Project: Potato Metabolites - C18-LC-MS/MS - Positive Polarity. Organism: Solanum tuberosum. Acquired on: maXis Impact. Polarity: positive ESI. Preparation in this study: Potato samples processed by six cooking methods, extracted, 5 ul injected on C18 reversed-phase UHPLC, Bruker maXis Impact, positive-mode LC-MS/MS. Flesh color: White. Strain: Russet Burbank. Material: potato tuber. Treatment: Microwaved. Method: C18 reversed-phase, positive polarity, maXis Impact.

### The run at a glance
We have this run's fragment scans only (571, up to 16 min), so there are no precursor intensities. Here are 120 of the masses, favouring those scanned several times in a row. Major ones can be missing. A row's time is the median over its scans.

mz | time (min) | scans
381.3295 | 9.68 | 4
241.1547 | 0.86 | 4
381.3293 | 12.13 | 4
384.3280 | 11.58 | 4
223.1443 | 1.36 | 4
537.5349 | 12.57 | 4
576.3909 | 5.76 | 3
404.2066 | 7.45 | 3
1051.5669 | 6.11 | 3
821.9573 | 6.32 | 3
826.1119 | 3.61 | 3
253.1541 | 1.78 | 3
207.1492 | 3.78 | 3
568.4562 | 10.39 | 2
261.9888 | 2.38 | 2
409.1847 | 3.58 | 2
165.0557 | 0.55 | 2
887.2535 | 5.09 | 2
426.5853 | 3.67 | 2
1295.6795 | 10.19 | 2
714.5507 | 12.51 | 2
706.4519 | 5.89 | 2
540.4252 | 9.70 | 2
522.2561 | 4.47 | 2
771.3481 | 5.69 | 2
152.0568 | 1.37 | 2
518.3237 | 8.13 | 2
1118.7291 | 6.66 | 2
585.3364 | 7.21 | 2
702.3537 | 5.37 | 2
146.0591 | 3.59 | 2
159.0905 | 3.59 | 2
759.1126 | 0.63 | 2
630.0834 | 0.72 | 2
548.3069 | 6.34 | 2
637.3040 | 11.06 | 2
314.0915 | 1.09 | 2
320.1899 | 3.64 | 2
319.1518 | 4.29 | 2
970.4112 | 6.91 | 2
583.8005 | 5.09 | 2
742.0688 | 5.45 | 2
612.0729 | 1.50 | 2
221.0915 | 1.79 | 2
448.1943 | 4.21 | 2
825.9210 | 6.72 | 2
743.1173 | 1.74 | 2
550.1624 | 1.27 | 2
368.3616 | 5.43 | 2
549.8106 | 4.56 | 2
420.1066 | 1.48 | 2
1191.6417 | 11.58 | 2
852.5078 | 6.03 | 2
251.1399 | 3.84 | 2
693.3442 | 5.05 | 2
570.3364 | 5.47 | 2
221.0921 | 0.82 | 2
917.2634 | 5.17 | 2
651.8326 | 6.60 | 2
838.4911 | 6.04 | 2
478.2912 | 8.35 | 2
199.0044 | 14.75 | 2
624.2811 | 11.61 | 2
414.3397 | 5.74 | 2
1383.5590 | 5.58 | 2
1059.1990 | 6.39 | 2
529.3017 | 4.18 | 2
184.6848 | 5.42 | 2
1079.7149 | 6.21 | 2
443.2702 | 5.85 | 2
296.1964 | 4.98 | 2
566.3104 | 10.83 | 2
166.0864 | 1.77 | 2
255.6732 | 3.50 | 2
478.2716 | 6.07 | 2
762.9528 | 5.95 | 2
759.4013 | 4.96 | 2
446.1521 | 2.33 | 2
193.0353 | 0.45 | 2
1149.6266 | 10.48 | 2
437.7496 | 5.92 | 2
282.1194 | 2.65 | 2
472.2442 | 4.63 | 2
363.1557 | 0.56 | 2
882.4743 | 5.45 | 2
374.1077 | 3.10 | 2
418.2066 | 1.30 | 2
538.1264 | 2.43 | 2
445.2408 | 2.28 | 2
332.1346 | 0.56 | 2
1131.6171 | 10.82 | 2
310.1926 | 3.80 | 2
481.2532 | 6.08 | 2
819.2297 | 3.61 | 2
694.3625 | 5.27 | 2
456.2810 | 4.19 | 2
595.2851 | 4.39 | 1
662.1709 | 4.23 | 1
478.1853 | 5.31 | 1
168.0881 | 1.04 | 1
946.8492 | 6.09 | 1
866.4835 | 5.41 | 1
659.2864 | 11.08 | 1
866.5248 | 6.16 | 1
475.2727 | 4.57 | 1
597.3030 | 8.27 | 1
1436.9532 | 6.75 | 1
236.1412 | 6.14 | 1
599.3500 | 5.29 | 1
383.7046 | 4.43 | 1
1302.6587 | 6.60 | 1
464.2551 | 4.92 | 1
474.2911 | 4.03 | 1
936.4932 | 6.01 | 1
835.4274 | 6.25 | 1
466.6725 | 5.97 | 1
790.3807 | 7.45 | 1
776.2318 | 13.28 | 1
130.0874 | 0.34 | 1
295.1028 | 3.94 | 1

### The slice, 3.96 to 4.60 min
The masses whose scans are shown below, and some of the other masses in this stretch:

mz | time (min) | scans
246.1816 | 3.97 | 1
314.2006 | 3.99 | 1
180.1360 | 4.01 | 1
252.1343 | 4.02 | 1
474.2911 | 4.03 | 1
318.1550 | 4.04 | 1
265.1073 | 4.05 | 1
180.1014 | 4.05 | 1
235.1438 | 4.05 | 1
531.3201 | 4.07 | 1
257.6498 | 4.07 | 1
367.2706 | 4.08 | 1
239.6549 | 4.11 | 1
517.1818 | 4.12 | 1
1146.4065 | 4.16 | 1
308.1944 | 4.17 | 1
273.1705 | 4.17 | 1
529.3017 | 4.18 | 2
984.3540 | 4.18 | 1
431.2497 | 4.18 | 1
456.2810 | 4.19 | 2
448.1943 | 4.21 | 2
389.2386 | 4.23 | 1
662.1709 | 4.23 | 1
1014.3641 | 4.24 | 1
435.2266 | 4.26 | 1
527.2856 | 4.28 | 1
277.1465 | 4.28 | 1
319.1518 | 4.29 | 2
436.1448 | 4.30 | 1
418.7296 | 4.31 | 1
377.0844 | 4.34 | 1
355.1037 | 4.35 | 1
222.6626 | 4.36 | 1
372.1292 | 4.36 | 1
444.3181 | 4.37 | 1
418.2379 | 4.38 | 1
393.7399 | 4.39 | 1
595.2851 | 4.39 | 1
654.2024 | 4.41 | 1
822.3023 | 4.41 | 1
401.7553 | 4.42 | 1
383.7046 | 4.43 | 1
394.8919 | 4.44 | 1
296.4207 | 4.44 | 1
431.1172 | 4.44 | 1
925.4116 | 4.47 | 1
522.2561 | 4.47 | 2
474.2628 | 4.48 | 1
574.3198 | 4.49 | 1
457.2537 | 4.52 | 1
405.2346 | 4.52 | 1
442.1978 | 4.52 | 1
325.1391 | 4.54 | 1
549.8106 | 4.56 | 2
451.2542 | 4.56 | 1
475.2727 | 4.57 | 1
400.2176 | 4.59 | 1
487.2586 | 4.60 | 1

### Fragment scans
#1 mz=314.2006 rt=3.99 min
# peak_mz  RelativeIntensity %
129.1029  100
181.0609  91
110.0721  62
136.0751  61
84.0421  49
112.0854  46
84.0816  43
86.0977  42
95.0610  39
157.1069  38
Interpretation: By mass alone: 95.0610 C5H7N2+, 86.0977 C5H12N+, 84.0816 C5H10N+. Possible markers: 86.0977 (leucine or isoleucine immonium), 84.0816 (lysine or pipecolate immonium).

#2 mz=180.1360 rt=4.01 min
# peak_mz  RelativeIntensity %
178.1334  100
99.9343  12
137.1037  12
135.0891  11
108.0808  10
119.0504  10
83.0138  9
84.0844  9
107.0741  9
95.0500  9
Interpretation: By mass alone: 108.0808 C7H10N+.

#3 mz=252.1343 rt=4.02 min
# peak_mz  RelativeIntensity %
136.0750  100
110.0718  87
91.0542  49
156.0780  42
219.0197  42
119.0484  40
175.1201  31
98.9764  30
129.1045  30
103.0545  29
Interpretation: By mass alone: 103.0545 C8H7+, 91.0542 C7H7+. Possible markers: 91.0542 (benzyl or tropylium). Candidate ion formulas, none certain: C12H18N3O3+, score 0.23.

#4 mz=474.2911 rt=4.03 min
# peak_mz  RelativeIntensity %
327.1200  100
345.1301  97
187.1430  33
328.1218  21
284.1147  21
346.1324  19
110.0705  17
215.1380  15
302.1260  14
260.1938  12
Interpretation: Ion formula C21H40N5O7+; adduct and structure open. A better scan would help confirm this.

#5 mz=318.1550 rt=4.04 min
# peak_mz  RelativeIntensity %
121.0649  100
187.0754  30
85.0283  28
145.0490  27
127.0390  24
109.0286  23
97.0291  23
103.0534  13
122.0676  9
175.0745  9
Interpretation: Level 3: C14H20O7 | [M+NH4]+ | Salidroside or isomer | OCC1OC(OCCc2ccc(O)cc2)C(O)C(O)C1O The spectrum does not separate it from 2-[4-(2-hydroxyethyl)phenoxy]-6-(hydroxymethyl)oxane-3,4,5-triol (OCCc1ccc(OC2OC(CO)C(O)C(O)C2O)cc1). Belongs to Organooxygen compounds.
Peaks:
  187.0754 = C12H11O2+
  175.0745 = C11H11O2+
  145.0490 = C6H9O4+
  127.0390 = C6H7O3+
  121.0649 = C8H9O+
  109.0286 = C6H5O2+
  97.0291 = C5H5O2+
  85.0283 = C4H5O2+

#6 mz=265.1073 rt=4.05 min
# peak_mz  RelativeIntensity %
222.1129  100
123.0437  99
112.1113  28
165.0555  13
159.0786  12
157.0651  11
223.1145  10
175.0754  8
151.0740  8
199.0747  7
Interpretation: C14H17O5+; most likely C14H16O5 as [M+H]+. No structure assigned. Some main peaks are unassigned, so the spectrum may be mixed.

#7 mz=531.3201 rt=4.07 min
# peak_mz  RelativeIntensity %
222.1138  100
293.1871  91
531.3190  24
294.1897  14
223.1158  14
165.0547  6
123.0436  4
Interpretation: [M+H]+ of C28H42N4O6, probably Kukoamine A, O=C(CCc1ccc(O)c(O)c1)NCCCNCCCCNCCCNC(=O)CCc1ccc(O)c(O)c1. Class: Phenols.
Peaks:
  531.3190 = precursor
  293.1871 = C16H25N2O3+ (*CCCCNCCCNC(=O)CCc1ccc(O)c(O)c1)
  222.1138 = C12H16NO3+ (*CCCNC(=O)CCc1ccc(O)c(O)c1)
  165.0547 = C9H9O3+ (*C(=O)CCc1ccc(O)c(O)c1)
  123.0436 = C7H7O2+ (*Cc1ccc(O)c(O)c1)
Possible structures for C28H42N4O6 [M+H]+ (probability):
  Kukoamine A, O=C(CCc1ccc(O)c(O)c1)NCCCNCCCCNCCCNC(=O)CCc1ccc(O)c(O)c1 0.80
  Kukoamine B, NCCCN(CCCCNCCCNC(=O)CCc1ccc(O)c(O)c1)C(=O)CCc1ccc(O)c(O)c1 0.14
  not listed 0.06

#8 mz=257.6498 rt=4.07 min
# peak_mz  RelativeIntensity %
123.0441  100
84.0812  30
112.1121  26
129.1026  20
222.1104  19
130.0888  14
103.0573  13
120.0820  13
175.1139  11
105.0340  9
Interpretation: Unknown.

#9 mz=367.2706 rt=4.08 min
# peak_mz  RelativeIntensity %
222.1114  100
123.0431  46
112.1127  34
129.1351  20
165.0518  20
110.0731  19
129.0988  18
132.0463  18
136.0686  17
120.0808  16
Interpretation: C19H35N4O3+; most likely C19H34N4O3 as [M+H]+. No structure assigned.
Peaks:
  112.1127 = C7H14N+
Possible structures for C19H34N4O3 [M+H]+ (probability):
  NCCCNCCCCNCCCNC(=O)CCc1ccc(O)c(O)c1 0.39
  NCCCNCCCCN(CCCN)C(=O)CCc1ccc(O)c(O)c1 0.25
  not listed 0.36

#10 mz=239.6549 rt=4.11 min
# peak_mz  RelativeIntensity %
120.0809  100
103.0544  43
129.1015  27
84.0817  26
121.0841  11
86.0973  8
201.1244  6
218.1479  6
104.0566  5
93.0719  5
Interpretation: No confident match or formula.

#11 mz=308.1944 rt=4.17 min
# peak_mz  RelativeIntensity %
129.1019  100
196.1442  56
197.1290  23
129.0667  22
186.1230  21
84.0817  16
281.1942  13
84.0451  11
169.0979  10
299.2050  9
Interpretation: By mass alone: 84.0817 C5H10N+, 84.0451 C4H6NO+. Possible markers: 84.0817 (lysine or pipecolate immonium).

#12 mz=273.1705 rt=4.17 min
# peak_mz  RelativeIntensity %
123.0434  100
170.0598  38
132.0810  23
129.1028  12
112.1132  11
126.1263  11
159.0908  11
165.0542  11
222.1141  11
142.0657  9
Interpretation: Candidate ion formulas, none certain: C15H21N4O+, score 0.67. Top candidate: [M+H]+ of C15H20N4O. Under C15H21N4O+: fragments: 170.0598 C11H8NO+, 159.0908 C10H11N2+, 142.0657 C10H8N+, 132.0810 C9H10N+, 112.1132 C7H14N+.

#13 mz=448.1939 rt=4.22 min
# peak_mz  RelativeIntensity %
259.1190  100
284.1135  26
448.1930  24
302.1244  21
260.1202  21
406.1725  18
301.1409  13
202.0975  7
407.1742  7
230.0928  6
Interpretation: Tentatively NC1=NC2NCC(CNc3ccc(C(=O)NC(CCC(=O)O)C(=O)O)cc3)NC2C(=O)N1 (C19H25N7O6, [M+H]+). Class: Carboxylic acids and derivatives.
Peaks:
  448.1930 = precursor
  406.1725 = C18H24N5O6+ loss of CH2N2
  302.1244 = C14H16N5O3+
  230.0928 = C12H12N3O2+
  202.0975 = C11H12N3O+
Possible structures for C19H25N7O6 [M+H]+ (probability):
  NC1=NC2NCC(CNc3ccc(C(=O)NC(CCC(=O)O)C(=O)O)cc3)NC2C(=O)N1 0.57
  not listed 0.43

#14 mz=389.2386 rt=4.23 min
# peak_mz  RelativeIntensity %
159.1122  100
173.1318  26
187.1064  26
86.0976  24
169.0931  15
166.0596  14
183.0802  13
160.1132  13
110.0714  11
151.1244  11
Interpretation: C17H33N4O6+; most likely C17H32N4O6 as [M+H]+. No structure assigned. A better scan would help confirm this.
Peaks:
  183.0802 = C13H11O+
  173.1318 = C13H17+
  159.1122 = C7H15N2O2+
  110.0714 = C5H8N3+
  86.0976 = C5H12N+
Possible structures for C17H32N4O6 [M+H]+ (probability):
  CCC(C)C(NC(=O)C(N)CO)C(=O)NC(C(=O)NC(C)C(=O)O)C(C)C 0.08
  CC(C)CC(N)C(=O)NC(CO)C(=O)NC(C(=O)NC(C)C(=O)O)C(C)C (in silico) 0.04
  not listed 0.88

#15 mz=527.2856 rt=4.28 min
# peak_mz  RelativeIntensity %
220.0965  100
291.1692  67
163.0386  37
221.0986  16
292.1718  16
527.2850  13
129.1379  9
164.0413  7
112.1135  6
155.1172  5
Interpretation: Tentatively O=C(C=Cc1ccc(O)c(O)c1)NCCCNCCCCNCCCNC(=O)C=Cc1ccc(O)c(O)c1 (C28H38N4O6, [M+H]+).
Peaks:
  527.2850 = precursor
  291.1692 = C16H23N2O3+
  220.0965 = C12H14NO3+
  163.0386 = C9H7O3+
  155.1172 = C8H15N2O+
  129.1379 = C7H17N2+
Possible structures for C28H38N4O6 [M+H]+ (probability):
  O=C(C=Cc1ccc(O)c(O)c1)NCCCNCCCCNCCCNC(=O)C=Cc1ccc(O)c(O)c1 0.63
  NCCCNCCCCN(CCCNC(=O)C=Cc1ccc(O)c(O)c1)C(=O)C=Cc1ccc(O)c(O)c1 0.04
  NCCCN(CCCCN(CCCN)C(=O)C=Cc1ccc(O)c(O)c1)C(=O)C=Cc1ccc(O)c(O)c1 0.04
  not listed 0.29

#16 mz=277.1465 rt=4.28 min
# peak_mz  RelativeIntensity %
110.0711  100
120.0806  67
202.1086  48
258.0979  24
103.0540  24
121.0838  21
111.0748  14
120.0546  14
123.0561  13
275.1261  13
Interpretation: By mass alone: 103.0540 C8H7+.

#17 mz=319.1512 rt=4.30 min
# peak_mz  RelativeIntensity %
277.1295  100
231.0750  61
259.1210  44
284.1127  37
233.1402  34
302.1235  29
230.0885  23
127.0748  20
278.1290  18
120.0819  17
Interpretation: C14H19N6O3+; most likely C14H18N6O3 as [M+H]+. No structure assigned. A better scan would help confirm this.
Peaks:
  302.1235 = C14H16N5O3+ loss of NH3
  284.1127 = C14H14N5O2+ loss of H2O + NH3
  277.1295 = C13H17N4O3+ loss of CH2N2
  259.1210 = C13H15N4O2+ loss of CH4N2O
  233.1402 = C12H17N4O+ loss of C2H2N2O2
  127.0748 = C7H11O2+

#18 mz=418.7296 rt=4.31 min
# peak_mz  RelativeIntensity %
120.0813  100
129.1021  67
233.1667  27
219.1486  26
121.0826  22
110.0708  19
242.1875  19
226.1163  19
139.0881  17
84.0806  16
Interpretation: By mass alone: 84.0806 C5H10N+. Possible markers: 84.0806 (lysine or pipecolate immonium).

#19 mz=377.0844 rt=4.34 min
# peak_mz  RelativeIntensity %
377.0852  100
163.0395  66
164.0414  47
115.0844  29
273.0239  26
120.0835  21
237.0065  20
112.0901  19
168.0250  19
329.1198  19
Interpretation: Ion formula probably C16H18NaO9+. A better scan would help confirm this.

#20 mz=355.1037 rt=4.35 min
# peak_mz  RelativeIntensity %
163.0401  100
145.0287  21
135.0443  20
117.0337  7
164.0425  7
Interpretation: [M+H]+, C16H18O9, O=C(C=Cc1ccc(O)c(O)c1)OC1CC(O)(C(=O)O)CC(O)C1O, Chlorogenic Acid [level 2] Alternative with the same formula: Cryptochlorogenic acid (O=C(C=Cc1ccc(O)c(O)c1)OC1C(O)CC(O)(C(=O)O)CC1O).
Peaks:
  163.0401 = C9H7O3+
  145.0287 = C9H5O2+
  135.0443 = C8H7O2+
  117.0337 = C8H5O+

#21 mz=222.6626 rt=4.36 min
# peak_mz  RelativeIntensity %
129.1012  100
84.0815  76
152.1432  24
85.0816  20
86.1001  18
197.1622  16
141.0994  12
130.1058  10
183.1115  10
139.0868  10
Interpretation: Unassigned.

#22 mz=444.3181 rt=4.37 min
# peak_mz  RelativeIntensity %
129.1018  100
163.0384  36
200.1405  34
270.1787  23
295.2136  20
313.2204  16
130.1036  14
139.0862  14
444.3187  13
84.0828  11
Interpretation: C21H42N5O5+; most likely C21H41N5O5 as [M+H]+. No structure assigned. Class: Polypeptides. A better scan would help confirm this.
Peaks:
  444.3187 = precursor
  295.2136 = C15H27N4O2+
  270.1787 = C8H24N5O5+
  200.1405 = C9H18N3O2+
  163.0384 = C9H7O3+
  139.0862 = C7H11N2O+

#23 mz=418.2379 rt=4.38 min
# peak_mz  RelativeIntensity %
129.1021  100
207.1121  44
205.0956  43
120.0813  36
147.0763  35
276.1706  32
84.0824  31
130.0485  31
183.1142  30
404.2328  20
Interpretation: Not annotated.

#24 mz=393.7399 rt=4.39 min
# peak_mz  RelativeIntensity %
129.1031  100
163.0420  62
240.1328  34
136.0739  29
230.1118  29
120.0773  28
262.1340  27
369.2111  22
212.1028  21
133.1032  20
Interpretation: Unassigned.

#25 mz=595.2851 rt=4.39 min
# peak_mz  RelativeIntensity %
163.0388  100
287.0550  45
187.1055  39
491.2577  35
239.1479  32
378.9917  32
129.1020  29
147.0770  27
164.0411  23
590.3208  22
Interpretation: No annotation.

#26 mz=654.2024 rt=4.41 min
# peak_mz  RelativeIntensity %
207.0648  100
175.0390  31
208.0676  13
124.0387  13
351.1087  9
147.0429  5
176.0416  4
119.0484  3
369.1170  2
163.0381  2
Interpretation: Ion formula probably C29H36NO16+.
Peaks:
  351.1087 = C17H19O8+
  207.0648 = C11H11O4+
  175.0390 = C10H7O3+
  147.0429 = C9H7O2+
  124.0387 = C6H6NO2+

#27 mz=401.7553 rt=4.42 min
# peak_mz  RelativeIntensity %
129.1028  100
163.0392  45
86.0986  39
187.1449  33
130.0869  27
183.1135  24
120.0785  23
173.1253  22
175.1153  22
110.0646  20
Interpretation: Not annotated.

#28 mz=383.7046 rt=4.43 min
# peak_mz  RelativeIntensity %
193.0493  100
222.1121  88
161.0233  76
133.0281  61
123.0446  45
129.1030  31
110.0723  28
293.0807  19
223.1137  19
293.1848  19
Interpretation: No confident match or formula.

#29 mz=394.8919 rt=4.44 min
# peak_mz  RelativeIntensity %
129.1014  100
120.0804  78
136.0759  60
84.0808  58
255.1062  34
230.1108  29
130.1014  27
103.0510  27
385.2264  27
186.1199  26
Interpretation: By mass alone: 84.0808 C5H10N+. Possible markers: 84.0808 (lysine or pipecolate immonium).

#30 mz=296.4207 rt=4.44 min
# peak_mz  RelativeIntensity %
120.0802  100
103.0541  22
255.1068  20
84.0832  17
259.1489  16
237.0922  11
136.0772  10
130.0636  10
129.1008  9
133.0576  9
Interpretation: Unassigned.

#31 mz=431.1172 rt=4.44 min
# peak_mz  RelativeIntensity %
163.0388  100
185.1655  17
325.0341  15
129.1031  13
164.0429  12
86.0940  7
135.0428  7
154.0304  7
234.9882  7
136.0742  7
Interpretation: No annotation.

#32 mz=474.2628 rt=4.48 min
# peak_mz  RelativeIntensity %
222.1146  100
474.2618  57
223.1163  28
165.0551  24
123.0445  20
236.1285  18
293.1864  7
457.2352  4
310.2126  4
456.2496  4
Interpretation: [M+H]+ of C25H35N3O6, probably Di-dihydrocaffeoyl spermidine, O=C(CCc1ccc(O)c(O)c1)NCCCCNCCCNC(=O)CCc1ccc(O)c(O)c1.
Peaks:
  474.2618 = precursor
  457.2352 = C25H33N2O6+ loss of NH3
  310.2126 = C16H28N3O3+
  293.1864 = C16H25N2O3+
  236.1285 = C13H18NO3+ (*CCCCNC(=O)CCc1ccc(O)c(O)c1)
  222.1146 = C15H14N2+•
  165.0551 = C9H9O3+ (*C(=O)CCc1ccc(O)c(O)c1)
  123.0445 = C7H7O2+ (*Cc1ccc(O)c(O)c1)
Possible structures for C25H35N3O6 [M+H]+ (probability):
  Di-dihydrocaffeoyl spermidine, O=C(CCc1ccc(O)c(O)c1)NCCCCNCCCNC(=O)CCc1ccc(O)c(O)c1 0.80
  NCCCCN(CCCNC(=O)CCc1ccc(O)c(O)c1)C(=O)CCc1ccc(O)c(O)c1 0.06
  NCCCNCCCCN(C(=O)CCc1ccc(O)c(O)c1)C(=O)CCc1ccc(O)c(O)c1 0.03
  NCCCN(CCCCNC(=O)CCc1ccc(O)c(O)c1)C(=O)CCc1ccc(O)c(O)c1 0.03
  not listed 0.08

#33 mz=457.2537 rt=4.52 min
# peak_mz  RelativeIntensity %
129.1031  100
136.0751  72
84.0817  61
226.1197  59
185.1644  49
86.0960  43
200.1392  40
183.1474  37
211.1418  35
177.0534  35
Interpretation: By mass alone: 86.0960 C5H12N+, 84.0817 C5H10N+. Possible markers: 86.0960 (leucine or isoleucine immonium), 84.0817 (lysine or pipecolate immonium).

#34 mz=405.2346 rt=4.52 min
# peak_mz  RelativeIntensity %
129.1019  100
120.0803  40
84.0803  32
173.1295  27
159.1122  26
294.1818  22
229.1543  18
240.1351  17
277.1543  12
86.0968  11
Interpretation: C17H33N4O7+; most likely C17H32N4O7 as [M+H]+. No structure assigned. Class: Polypeptides. A better scan would help confirm this.
Peaks:
  294.1818 = C15H24N3O3+
  277.1543 = C15H21N2O3+
  240.1351 = C11H18N3O3+
  229.1543 = C11H21N2O3+
  173.1295 = C8H17N2O2+
  159.1122 = C7H15N2O2+
  86.0968 = C5H12N+
  84.0803 = C5H10N+
Possible structures for C17H32N4O7 [M+H]+ (probability):
  CC(C)CC(NC(=O)C(CO)NC(=O)C(NC(=O)C(N)CO)C(C)C)C(=O)O (in silico) 0.13
  CCC(C)C(NC(=O)C(CO)NC(=O)C(NC(=O)C(N)CO)C(C)C)C(=O)O (in silico) 0.04
  not listed 0.83

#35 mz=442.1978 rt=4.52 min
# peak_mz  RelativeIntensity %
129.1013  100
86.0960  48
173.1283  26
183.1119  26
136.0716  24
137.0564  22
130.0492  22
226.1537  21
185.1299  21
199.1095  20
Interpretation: Ion formula probably C23H28N3O6+. A better scan would help confirm this.
Peaks:
  226.1537 = C11H20N3O2+
  199.1095 = C12H13N3+•
  185.1299 = C9H17N2O2+
  183.1119 = C9H15N2O2+
  173.1283 = C8H17N2O2+
  137.0564 = C3H9N2O4+
  136.0716 = C3H10N3O3+
  130.0492 = C5H8NO3+
  86.0960 = C5H12N+
Possible structures for C23H27N3O6 [M+H]+ (probability):
  CC(C)C1NC(=O)C(N)Cc2ccc(O)c(c2)Oc2ccc(cc2)CC(C(=O)O)NC1=O (in silico) 0.11
  not listed 0.89

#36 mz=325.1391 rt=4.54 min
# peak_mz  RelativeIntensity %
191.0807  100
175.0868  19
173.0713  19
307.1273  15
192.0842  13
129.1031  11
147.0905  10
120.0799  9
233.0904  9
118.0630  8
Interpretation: Tentatively Quinoxalinedione + 2Methyl +, Cc1cc2[nH]c(=O)c(=O)n(CC(O)C(O)C(O)CO)c2cc1C (C15H20N2O6, [M+H]+).
Peaks:
  307.1273 = C15H19N2O5+ loss of H2O
  191.0807 = C10H11N2O2+
  175.0868 = C10H11N2O+
  173.0713 = C10H9N2O+
Possible structures for C15H20N2O6 [M+H]+ (probability):
  Quinoxalinedione + 2Methyl +, Cc1cc2[nH]c(=O)c(=O)n(CC(O)C(O)C(O)CO)c2cc1C 0.66
  Cc1cc2[nH]c(=O)c(=O)[nH]c2c(CC(O)C(O)C(O)CO)c1C 0.04
  not listed 0.30

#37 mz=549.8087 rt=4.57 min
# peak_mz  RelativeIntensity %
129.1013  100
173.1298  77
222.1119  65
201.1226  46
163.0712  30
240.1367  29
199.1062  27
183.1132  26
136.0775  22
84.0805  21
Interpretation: By mass alone: 84.0805 C5H10N+. Possible markers: 84.0805 (lysine or pipecolate immonium).

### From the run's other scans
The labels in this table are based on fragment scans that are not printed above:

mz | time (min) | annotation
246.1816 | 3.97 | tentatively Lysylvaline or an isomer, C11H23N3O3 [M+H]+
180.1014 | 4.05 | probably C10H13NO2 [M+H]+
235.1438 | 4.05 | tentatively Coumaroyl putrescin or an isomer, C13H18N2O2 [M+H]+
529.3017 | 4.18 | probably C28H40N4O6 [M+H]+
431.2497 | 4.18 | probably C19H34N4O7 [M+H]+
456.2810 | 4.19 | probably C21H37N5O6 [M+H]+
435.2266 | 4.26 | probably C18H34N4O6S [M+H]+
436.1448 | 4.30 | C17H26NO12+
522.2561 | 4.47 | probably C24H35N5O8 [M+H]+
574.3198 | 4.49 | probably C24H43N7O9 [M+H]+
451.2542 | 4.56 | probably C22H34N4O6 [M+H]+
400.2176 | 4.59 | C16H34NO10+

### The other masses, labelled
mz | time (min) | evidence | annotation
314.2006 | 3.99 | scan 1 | unknown
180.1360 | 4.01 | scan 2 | unknown
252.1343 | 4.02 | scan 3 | unknown
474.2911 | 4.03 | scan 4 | probably C21H40N5O7+
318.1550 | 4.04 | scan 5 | tentatively Salidroside or an isomer, C14H20O7 [M+NH4]+
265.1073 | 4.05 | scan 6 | probably C14H16O5 [M+H]+ (the spectrum may be mixed)
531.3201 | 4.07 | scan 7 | likely Kukoamine A, C28H42N4O6 [M+H]+
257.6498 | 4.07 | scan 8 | unknown
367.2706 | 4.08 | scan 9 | probably C19H34N4O3 [M+H]+
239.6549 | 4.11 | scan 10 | unknown
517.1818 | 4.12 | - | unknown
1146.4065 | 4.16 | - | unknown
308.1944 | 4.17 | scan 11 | unknown
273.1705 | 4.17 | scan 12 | unknown
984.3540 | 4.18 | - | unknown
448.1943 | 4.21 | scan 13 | tentatively NC1=NC2NCC(CNc3ccc(C(=O)NC(CCC(=O)O)C(=O)O)cc3)NC2C(=O)N1, C19H25N7O6 [M+H]+
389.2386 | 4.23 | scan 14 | probably C17H32N4O6 [M+H]+
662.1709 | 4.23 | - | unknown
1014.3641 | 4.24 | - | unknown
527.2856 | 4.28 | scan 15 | tentatively O=C(C=Cc1ccc(O)c(O)c1)NCCCNCCCCNCCCNC(=O)C=Cc1ccc(O)c(O)c1, C28H38N4O6 [M+H]+
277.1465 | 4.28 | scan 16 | unknown
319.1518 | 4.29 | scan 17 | probably C14H18N6O3 [M+H]+
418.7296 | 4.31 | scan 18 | unknown
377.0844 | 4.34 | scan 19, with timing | probably [M+Na]+ of the molecule that gives 355.1037 (putatively Chlorogenic Acid or an isomer)
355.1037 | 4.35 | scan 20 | putatively Chlorogenic Acid or an isomer, C16H18O9 [M+H]+
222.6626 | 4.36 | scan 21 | unknown
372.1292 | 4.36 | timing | probably [M+NH4]+ of the molecule that gives 355.1037 (putatively Chlorogenic Acid or an isomer)
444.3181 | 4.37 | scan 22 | probably C21H41N5O5 [M+H]+
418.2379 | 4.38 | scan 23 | unknown
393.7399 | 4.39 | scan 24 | unknown
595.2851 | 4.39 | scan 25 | unknown
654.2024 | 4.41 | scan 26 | tentatively C29H36NO16+
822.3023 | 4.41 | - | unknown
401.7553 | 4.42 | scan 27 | unknown
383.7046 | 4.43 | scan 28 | unknown
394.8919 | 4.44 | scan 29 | unknown
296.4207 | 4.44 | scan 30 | unknown
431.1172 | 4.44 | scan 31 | unknown
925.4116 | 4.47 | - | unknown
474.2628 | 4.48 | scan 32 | likely Di-dihydrocaffeoyl spermidine, C25H35N3O6 [M+H]+
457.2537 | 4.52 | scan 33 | unknown
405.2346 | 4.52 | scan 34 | probably C17H32N4O7 [M+H]+
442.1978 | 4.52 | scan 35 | tentatively C23H28N3O6+
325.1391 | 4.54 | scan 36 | tentatively Quinoxalinedione + 2Methyl +, C15H20N2O6 [M+H]+
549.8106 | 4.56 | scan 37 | unknown
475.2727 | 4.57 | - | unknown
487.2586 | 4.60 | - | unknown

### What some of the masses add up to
- At 4.35 min, 3 masses probably come from one molecule, putatively Chlorogenic Acid or an isomer (C16H18O9): 355.1037 [M+H]+, 377.0844 [M+Na]+ and 372.1292 [M+NH4]+.